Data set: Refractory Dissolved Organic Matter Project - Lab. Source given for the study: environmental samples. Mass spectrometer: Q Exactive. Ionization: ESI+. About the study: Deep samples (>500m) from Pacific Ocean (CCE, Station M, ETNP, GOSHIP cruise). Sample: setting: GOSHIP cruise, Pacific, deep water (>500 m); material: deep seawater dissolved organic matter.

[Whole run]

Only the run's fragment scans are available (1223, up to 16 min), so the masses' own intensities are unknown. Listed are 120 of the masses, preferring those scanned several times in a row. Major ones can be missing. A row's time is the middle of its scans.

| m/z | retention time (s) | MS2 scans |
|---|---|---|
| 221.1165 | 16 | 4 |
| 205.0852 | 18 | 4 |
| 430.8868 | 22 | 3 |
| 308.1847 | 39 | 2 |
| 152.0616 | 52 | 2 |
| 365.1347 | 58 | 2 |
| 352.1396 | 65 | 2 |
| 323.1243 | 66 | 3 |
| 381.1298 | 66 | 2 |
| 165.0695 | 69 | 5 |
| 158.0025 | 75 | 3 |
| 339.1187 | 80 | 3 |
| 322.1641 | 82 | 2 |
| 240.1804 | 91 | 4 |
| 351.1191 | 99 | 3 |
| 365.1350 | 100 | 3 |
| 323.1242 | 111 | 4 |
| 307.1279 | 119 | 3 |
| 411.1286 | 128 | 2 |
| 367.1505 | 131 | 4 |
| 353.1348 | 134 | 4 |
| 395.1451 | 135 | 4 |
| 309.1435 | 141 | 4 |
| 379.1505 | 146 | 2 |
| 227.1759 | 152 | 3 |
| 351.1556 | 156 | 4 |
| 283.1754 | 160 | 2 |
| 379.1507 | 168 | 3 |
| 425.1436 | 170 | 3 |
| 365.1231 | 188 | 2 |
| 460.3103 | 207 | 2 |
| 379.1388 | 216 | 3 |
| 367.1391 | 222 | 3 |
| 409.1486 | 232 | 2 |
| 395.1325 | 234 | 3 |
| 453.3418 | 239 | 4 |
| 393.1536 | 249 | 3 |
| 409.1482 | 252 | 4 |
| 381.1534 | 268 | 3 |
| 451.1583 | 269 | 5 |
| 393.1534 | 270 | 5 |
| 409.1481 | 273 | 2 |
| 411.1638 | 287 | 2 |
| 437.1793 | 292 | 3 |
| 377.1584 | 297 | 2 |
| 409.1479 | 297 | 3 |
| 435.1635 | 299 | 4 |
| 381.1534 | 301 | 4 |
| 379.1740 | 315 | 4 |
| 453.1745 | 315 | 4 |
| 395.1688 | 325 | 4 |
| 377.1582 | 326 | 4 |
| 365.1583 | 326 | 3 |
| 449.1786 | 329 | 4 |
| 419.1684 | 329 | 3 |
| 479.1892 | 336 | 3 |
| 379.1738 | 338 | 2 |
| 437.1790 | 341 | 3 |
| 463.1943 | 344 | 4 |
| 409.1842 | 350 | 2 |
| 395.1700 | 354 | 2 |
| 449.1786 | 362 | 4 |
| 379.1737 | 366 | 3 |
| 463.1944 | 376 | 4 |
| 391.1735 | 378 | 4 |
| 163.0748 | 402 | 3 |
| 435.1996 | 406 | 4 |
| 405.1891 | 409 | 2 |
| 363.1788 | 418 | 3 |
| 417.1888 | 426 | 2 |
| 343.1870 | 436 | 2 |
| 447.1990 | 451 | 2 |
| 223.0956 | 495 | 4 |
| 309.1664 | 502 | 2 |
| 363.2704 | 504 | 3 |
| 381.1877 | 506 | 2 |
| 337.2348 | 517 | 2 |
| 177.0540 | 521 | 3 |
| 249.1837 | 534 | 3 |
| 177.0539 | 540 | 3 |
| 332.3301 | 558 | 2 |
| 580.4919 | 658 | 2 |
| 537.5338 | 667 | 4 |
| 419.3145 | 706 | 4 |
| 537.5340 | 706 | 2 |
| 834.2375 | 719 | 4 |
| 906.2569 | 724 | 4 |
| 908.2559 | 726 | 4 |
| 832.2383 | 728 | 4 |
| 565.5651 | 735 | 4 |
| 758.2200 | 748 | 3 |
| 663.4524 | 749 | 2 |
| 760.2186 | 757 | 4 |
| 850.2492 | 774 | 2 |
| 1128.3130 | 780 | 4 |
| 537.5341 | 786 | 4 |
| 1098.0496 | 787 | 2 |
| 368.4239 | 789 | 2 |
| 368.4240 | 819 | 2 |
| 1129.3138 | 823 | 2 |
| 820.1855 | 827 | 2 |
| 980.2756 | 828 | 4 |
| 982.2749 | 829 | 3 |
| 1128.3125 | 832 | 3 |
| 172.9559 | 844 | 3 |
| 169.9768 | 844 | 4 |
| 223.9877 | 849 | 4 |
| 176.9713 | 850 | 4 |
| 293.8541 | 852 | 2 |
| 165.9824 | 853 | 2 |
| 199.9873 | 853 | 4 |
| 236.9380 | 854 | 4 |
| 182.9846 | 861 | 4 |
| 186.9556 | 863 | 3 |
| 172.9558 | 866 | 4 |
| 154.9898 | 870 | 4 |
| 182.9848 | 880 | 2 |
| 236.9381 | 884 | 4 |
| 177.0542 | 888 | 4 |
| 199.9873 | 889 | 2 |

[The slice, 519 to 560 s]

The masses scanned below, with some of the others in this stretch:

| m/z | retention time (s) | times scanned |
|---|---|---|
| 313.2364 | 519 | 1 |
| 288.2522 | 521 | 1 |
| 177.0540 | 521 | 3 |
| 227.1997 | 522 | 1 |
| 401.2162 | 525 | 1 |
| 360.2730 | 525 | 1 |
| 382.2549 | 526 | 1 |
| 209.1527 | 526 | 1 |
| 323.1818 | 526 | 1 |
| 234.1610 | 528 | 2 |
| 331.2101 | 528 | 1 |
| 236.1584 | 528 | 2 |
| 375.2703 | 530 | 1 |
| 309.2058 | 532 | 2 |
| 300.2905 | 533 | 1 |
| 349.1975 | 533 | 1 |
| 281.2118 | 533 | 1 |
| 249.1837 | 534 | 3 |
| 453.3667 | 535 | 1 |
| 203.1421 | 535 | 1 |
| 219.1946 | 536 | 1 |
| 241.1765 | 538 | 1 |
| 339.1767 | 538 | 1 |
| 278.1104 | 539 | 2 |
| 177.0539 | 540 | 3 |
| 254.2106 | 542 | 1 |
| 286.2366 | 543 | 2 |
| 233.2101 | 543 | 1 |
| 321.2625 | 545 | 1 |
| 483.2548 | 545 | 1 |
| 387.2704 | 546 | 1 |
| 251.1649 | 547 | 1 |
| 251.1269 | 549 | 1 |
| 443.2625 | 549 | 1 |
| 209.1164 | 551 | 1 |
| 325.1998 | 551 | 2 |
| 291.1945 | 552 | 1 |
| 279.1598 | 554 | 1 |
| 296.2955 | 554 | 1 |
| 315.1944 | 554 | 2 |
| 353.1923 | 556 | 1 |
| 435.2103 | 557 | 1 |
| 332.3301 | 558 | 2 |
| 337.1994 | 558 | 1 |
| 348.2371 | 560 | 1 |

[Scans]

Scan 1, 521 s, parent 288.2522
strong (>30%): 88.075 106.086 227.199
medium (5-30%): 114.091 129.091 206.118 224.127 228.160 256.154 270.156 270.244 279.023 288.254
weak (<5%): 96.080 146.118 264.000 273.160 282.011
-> [M+H]+ of C16H33NO3: Lauryl diethanolamide, CCCCCCCCCCCC(=O)N(CCO)CCO, or an isomer much like it.
Peaks:
- m/z 88.075 C4H10NO+
- m/z 96.080 C6H10N+
- m/z 106.086 C4H12NO2+
- m/z 114.091 C6H12NO+
- m/z 129.091 C7H13O2+
- m/z 227.199 C14H27O2+
- m/z 288.254 C16H34NO3+ (precursor)

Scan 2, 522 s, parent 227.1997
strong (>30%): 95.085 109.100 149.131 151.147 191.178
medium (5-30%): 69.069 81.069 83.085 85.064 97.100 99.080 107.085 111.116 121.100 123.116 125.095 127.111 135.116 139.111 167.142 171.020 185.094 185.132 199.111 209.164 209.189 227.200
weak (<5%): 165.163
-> Composition C14H27O2+; not identified further.
Peaks:
- m/z 69.069 C5H9+
- m/z 81.069 C6H9+
- m/z 83.085 C6H11+
- m/z 85.064 C5H9O+
- m/z 95.085 C7H11+
- m/z 97.100 C7H13+
- m/z 99.080 C6H11O+
- m/z 107.085 C8H11+
- m/z 109.100 C8H13+
- m/z 111.116 C8H15+
- m/z 121.100 C9H13+
- m/z 123.116 C9H15+
- m/z 125.095 C8H13O+
- m/z 127.111 C8H15O+
- m/z 139.111 C9H15O+
- m/z 149.131 C11H17+
- m/z 151.147 C11H19+
- m/z 165.163 C12H21+
- m/z 167.142 C11H19O+
- m/z 191.178 C14H23+
- m/z 209.189 C14H25O+
- m/z 227.200 C14H27O2+ (precursor)

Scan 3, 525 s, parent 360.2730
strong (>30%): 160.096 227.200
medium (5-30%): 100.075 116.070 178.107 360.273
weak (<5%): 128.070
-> Composition C19H38NO5+; not identified further.
Peaks:
- m/z 100.075 C5H10NO+
- m/z 116.070 C5H10NO2+
- m/z 128.070 C6H10NO2+
- m/z 160.096 C7H14NO3+
- m/z 178.107 C7H16NO4+
- m/z 227.200 C14H27O2+
- m/z 360.273 C19H38NO5+ (precursor)

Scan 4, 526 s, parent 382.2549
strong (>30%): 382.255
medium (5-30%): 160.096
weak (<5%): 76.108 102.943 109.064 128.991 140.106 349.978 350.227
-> C19H37NNaO5+; most likely C19H37NO5 as [M+Na]+. No structure assigned. This ion alone may not settle the call.
Peaks:
- m/z 109.064 C7H9O+
- m/z 140.106 C8H14NO+
- m/z 160.096 C7H14NO3+
- m/z 382.255 C19H37NNaO5+ (precursor)

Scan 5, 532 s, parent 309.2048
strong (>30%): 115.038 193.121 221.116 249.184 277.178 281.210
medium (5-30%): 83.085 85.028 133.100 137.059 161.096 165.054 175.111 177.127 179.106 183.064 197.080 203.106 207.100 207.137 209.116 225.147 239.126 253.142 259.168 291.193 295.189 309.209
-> Composition C18H29O4+; not identified further.
Peaks:
- m/z 83.085 C6H11+
- m/z 85.028 C4H5O2+
- m/z 115.038 C5H7O3+
- m/z 133.100 C10H13+
- m/z 137.059 C8H9O2+
- m/z 161.096 C11H13O+
- m/z 165.054 C9H9O3+
- m/z 175.111 C12H15O+
- m/z 177.127 C12H17O+
- m/z 179.106 C11H15O2+
- m/z 183.064 C9H11O4+
- m/z 193.121 C12H17O2+
- m/z 197.080 C10H13O4+
- m/z 207.100 C12H15O3+
- m/z 207.137 C13H19O2+
- m/z 209.116 C12H17O3+
- m/z 221.116 C13H17O3+
- m/z 225.147 C13H21O3+
- m/z 239.126 C13H19O4+
- m/z 249.184 C16H25O2+
- m/z 253.142 C14H21O4+
- m/z 259.168 C17H23O2+
- m/z 277.178 C17H25O3+
- m/z 281.210 C17H29O3+
- m/z 291.193 C18H27O3+
- m/z 295.189 C17H27O4+

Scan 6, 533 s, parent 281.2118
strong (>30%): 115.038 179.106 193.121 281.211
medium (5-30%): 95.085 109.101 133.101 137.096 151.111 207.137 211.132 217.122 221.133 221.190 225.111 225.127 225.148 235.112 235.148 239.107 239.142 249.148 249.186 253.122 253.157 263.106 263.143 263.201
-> Composition C17H29O3+; not identified further.
Peaks:
- m/z 95.085 C7H11+
- m/z 109.101 C8H13+
- m/z 115.038 C5H7O3+
- m/z 133.101 C10H13+
- m/z 137.096 C9H13O+
- m/z 151.111 C10H15O+
- m/z 179.106 C11H15O2+
- m/z 193.121 C12H17O2+
- m/z 207.137 C13H19O2+
- m/z 211.132 C12H19O3+
- m/z 281.211 C17H29O3+ (precursor)

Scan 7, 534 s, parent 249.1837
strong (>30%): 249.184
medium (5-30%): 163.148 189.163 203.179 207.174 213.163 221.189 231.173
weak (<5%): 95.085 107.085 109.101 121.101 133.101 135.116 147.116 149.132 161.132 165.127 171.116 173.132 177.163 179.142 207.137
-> Composition C16H25O2+; not identified further.
Peaks:
- m/z 95.085 C7H11+
- m/z 107.085 C8H11+
- m/z 121.101 C9H13+
- m/z 133.101 C10H13+
- m/z 147.116 C11H15+
- m/z 161.132 C12H17+
- m/z 163.148 C12H19+
- m/z 165.127 C11H17O+
- m/z 171.116 C13H15+
- m/z 173.132 C13H17+
- m/z 177.163 C13H21+
- m/z 189.163 C14H21+
- m/z 203.179 C15H23+
- m/z 207.137 C13H19O2+
- m/z 207.174 C14H23O+
- m/z 213.163 C16H21+
- m/z 221.189 C15H25O+
- m/z 231.173 C16H23O+
- m/z 249.184 C16H25O2+ (precursor)

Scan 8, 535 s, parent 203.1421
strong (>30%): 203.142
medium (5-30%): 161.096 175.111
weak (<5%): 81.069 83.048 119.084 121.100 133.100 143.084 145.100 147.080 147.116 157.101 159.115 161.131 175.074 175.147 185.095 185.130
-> Composition C14H19O+; not identified further.
Peaks:
- m/z 81.069 C6H9+
- m/z 83.048 C5H7O+
- m/z 119.084 C9H11+
- m/z 121.100 C9H13+
- m/z 133.100 C10H13+
- m/z 143.084 C11H11+
- m/z 145.100 C11H13+
- m/z 147.080 C10H11O+
- m/z 147.116 C11H15+
- m/z 157.101 C12H13+
- m/z 159.115 C12H15+
- m/z 161.096 C11H13O+
- m/z 161.131 C12H17+
- m/z 175.111 C12H15O+
- m/z 175.147 C13H19+
- m/z 203.142 C14H19O+ (precursor)

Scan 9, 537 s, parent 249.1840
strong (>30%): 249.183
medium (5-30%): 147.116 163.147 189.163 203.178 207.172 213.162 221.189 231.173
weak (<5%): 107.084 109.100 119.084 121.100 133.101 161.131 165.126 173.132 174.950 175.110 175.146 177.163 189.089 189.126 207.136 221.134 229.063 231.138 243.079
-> Composition C16H25O2+; not identified further.
Peaks:
- m/z 107.084 C8H11+
- m/z 109.100 C8H13+
- m/z 119.084 C9H11+
- m/z 121.100 C9H13+
- m/z 133.101 C10H13+
- m/z 147.116 C11H15+
- m/z 161.131 C12H17+
- m/z 163.147 C12H19+
- m/z 165.126 C11H17O+
- m/z 173.132 C13H17+
- m/z 175.110 C12H15O+
- m/z 175.146 C13H19+
- m/z 177.163 C13H21+
- m/z 189.126 C13H17O+
- m/z 189.163 C14H21+
- m/z 203.178 C15H23+
- m/z 207.136 C13H19O2+
- m/z 207.172 C14H23O+
- m/z 213.162 C16H21+
- m/z 221.189 C15H25O+
- m/z 231.173 C16H23O+
- m/z 249.183 C16H25O2+ (precursor)

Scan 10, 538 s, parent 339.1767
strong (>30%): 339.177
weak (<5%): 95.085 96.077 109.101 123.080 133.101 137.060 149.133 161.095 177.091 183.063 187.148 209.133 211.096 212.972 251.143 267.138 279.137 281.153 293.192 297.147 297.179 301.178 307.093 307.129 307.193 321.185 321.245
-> By mass alone: 133.101 C10H13+, 109.101 C8H13+, 95.085 C7H11+.

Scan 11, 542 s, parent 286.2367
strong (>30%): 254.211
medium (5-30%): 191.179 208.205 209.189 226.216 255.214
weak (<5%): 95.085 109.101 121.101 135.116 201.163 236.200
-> C16H32NO3+; most likely C16H31NO3 as [M+H]+. No structure assigned.
Peaks:
- m/z 191.179 C14H23+
- m/z 208.205 C14H26N+
- m/z 209.189 C14H25O+
- m/z 226.216 C14H28NO+
- m/z 236.200 C15H26NO+
- m/z 254.211 C15H28NO2+

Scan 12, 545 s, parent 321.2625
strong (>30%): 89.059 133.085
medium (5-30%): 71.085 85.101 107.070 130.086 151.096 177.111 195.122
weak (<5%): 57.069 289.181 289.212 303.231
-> C17H37O5+; most likely C17H36O5 as [M+H]+. No structure assigned.
Peaks:
- m/z 57.069 C4H9+
- m/z 71.085 C5H11+
- m/z 85.101 C6H13+
- m/z 107.070 C4H11O3+
- m/z 151.096 C6H15O4+
- m/z 195.122 C8H19O5+

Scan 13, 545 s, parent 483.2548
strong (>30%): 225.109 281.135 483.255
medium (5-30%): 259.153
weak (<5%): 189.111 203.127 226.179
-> C23H40NaO9+; most likely C23H40O9 as [M+Na]+. No structure assigned. Likely class: Glycerolipids.
Peaks:
- m/z 189.111 C9H17O4+
- m/z 203.127 C10H19O4+
- m/z 225.109 C10H18NaO4+
- m/z 259.153 C13H23O5+
- m/z 281.135 C13H22NaO5+
- m/z 483.255 C23H40NaO9+ (precursor)

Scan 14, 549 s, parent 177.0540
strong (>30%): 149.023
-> Composition C10H9O3+; not identified further.
Peaks:
- m/z 149.023 C8H5O3+

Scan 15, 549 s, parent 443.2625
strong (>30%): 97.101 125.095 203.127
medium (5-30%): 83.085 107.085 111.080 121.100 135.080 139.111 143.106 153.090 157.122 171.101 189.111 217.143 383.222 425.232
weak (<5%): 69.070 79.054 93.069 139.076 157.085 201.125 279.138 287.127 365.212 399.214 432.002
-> C23H39O8+; most likely C23H38O8 as [M+H]+. No structure assigned.
Peaks:
- m/z 83.085 C6H11+
- m/z 93.069 C7H9+
- m/z 97.101 C7H13+
- m/z 107.085 C8H11+
- m/z 111.080 C7H11O+
- m/z 121.100 C9H13+
- m/z 125.095 C8H13O+
- m/z 135.080 C9H11O+
- m/z 139.111 C9H15O+
- m/z 143.106 C8H15O2+
- m/z 153.090 C9H13O2+
- m/z 157.085 C8H13O3+
- m/z 157.122 C9H17O2+
- m/z 171.101 C9H15O3+
- m/z 189.111 C9H17O4+
- m/z 203.127 C10H19O4+
- m/z 217.143 C11H21O4+

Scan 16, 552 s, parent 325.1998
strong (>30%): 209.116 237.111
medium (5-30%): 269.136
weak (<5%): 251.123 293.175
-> C18H29O5+; most likely C18H28O5 as [M+H]+. No structure assigned. A better scan would help confirm this.
Peaks:
- m/z 209.116 C12H17O3+
- m/z 237.111 C13H17O4+
- m/z 269.136 C14H21O5+

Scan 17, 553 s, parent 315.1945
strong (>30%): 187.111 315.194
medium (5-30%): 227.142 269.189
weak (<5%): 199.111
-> Putatively 1,4a-dimethyl-9-oxo-7-propan-2-yl-3,4,10,10a-tetrahydro-2H-phenanthrene-1-carboxylic acid (C20H26O3, [M+H]+): CC(C)c1ccc2c(c1)C(=O)CC1C(C)(C(=O)O)CCCC21C.
Peaks:
- m/z 187.111 C13H15O+
- m/z 199.111 C14H15O+
- m/z 227.142 C16H19O+
- m/z 269.189 C19H25O+
- m/z 315.194 C20H27O3+ (precursor)

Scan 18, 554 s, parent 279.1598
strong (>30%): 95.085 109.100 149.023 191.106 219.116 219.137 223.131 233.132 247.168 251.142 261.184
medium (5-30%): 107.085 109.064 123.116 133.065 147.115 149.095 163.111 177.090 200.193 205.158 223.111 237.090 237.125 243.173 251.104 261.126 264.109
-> Best ion formula, uncertain: C16H23O4+.
Peaks:
- m/z 95.085 C7H11+
- m/z 107.085 C8H11+
- m/z 109.064 C7H9O+
- m/z 109.100 C8H13+
- m/z 123.116 C9H15+
- m/z 133.065 C9H9O+
- m/z 147.115 C11H15+
- m/z 149.023 C8H5O3+
- m/z 149.095 C10H13O+
- m/z 163.111 C11H15O+
- m/z 177.090 C11H13O2+
- m/z 191.106 C12H15O2+
- m/z 205.158 C14H21O+
- m/z 219.137 C14H19O2+

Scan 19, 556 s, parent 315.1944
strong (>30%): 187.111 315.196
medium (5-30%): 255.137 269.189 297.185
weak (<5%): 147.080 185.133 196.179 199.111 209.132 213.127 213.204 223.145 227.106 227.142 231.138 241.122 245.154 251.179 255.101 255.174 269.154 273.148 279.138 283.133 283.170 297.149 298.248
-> Mass differences fit CH2O2 to 269.189. Ranked ion formulas (unconfirmed): C20H27O3+ 0.94. Under C20H27O3+: fragment formulas: 273.148 C17H21O3+, 269.189 C19H25O+, 255.137 C17H19O2+, 251.179 C19H23+, 227.142 C16H19O+, 227.106 C15H15O2+, 213.127 C15H17O+, 199.111 C14H15O+, 187.111 C13H15O+, 147.080 C10H11O+. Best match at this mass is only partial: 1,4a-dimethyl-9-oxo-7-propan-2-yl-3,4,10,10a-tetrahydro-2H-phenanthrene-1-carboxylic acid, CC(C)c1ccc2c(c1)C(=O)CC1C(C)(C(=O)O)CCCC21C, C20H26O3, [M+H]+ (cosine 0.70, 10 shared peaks).

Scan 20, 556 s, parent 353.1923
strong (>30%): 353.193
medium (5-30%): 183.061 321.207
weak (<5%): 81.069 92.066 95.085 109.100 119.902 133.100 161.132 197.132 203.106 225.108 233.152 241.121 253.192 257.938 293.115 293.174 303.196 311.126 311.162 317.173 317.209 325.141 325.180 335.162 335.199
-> Best ion formula, uncertain: C17H30NaO6+.

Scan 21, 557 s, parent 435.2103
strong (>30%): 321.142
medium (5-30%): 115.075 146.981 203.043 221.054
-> C18H37NaO8P+; most likely C18H37O8P as [M+Na]+. No structure assigned.
Structure candidates for C18H37O8P [M+Na]+, most likely first:
- bis(2-butoxyethyl) 2-(4-oxobutoxy)ethyl phosphate, CCCCOCCOP(=O)(OCCOCCCC)OCCOCCCC=O (11%)
- CCCCOCCOP(=O)(OCCOCCCC)OCCOC(=O)CCC (in silico) (8%)
- CCCCOCCOP(=O)(OCCOCCCC)OCCOC(=O)C(C)C (in silico) (3%)
- something else (78%)
Peaks:
- m/z 115.075 C6H11O2+
- m/z 146.981 C2H5NaO4P+
- m/z 203.043 C6H13NaO4P+
- m/z 221.054 C6H15NaO5P+
- m/z 321.142 C12H27NaO6P+

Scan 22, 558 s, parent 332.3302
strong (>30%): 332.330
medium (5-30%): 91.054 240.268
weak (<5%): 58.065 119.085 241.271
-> Composition C23H42N+; not identified further.
Peaks:
- m/z 58.065 C3H8N+
- m/z 91.054 C7H7+
- m/z 119.085 C9H11+
- m/z 240.268 C16H34N+
- m/z 332.330 C23H42N+ (precursor)

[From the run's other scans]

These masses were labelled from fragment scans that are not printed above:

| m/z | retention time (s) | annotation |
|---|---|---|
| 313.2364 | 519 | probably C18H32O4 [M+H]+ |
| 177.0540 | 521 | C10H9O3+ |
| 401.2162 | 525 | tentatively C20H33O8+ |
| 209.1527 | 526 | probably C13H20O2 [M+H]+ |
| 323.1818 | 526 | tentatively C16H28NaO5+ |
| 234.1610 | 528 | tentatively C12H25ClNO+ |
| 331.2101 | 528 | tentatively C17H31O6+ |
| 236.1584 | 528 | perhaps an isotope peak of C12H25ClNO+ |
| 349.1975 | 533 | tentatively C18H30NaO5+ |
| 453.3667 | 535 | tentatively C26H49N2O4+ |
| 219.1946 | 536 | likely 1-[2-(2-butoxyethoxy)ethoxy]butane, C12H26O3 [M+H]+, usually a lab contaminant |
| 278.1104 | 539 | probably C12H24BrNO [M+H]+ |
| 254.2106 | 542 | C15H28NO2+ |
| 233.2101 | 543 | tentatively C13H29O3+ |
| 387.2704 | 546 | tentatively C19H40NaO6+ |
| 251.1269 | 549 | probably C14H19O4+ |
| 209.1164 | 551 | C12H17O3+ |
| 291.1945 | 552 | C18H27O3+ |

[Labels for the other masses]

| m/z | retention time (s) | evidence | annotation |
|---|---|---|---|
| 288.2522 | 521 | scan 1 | Lauryl diethanolamide or an isomer, C16H33NO3 [M+H]+, usually a lab contaminant |
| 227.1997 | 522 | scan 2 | C14H27O2+ |
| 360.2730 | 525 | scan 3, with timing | probably [M+H]+ of the molecule that gives 382.2549 (C19H37NO5) |
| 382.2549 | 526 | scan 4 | probably C19H37NO5 [M+Na]+ |
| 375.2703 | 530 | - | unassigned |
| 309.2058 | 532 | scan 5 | C18H29O4+ |
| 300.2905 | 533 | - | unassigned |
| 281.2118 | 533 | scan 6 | C17H29O3+ |
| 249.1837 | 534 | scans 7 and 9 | C16H25O2+ |
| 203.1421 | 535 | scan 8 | C14H19O+ |
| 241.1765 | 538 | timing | probably [M+Na]+ of the molecule that gives 219.1946 (likely 1-[2-(2-butoxyethoxy)ethoxy]butane), usually a lab contaminant |
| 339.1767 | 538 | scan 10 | unassigned |
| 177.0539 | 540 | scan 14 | C10H9O3+ |
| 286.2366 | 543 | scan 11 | probably C16H31NO3 [M+H]+ |
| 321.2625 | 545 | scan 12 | probably C17H36O5 [M+H]+ |
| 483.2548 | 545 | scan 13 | probably C23H40O9 [M+Na]+ |
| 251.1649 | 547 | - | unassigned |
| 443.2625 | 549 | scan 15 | probably C23H38O8 [M+H]+ |
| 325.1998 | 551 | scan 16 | probably C18H28O5 [M+H]+ |
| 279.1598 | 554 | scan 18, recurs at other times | tentatively C16H23O4+ (perhaps background, or a peak's tail) |
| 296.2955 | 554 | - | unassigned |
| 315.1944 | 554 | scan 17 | putatively 1,4a-dimethyl-9-oxo-7-propan-2-yl-3,4,10,10a-tetrahydro-2H-phenanthrene-1-carboxylic acid, C20H26O3 [M+H]+ |
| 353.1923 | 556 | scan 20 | tentatively C17H30NaO6+ |
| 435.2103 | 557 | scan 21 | probably C18H37O8P [M+Na]+ |
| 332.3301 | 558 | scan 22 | C23H42N+ |
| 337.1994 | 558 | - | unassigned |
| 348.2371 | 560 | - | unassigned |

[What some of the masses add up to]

- At 526 s, 2 masses probably come from one molecule, C19H37NO5: 382.2549 [M+Na]+ and 360.2730 [M+H]+.
- At 536 s, 2 masses probably come from one molecule, likely 1-[2-(2-butoxyethoxy)ethoxy]butane (C12H26O3), usually a lab contaminant: 219.1946 [M+H]+ and 241.1765 [M+Na]+.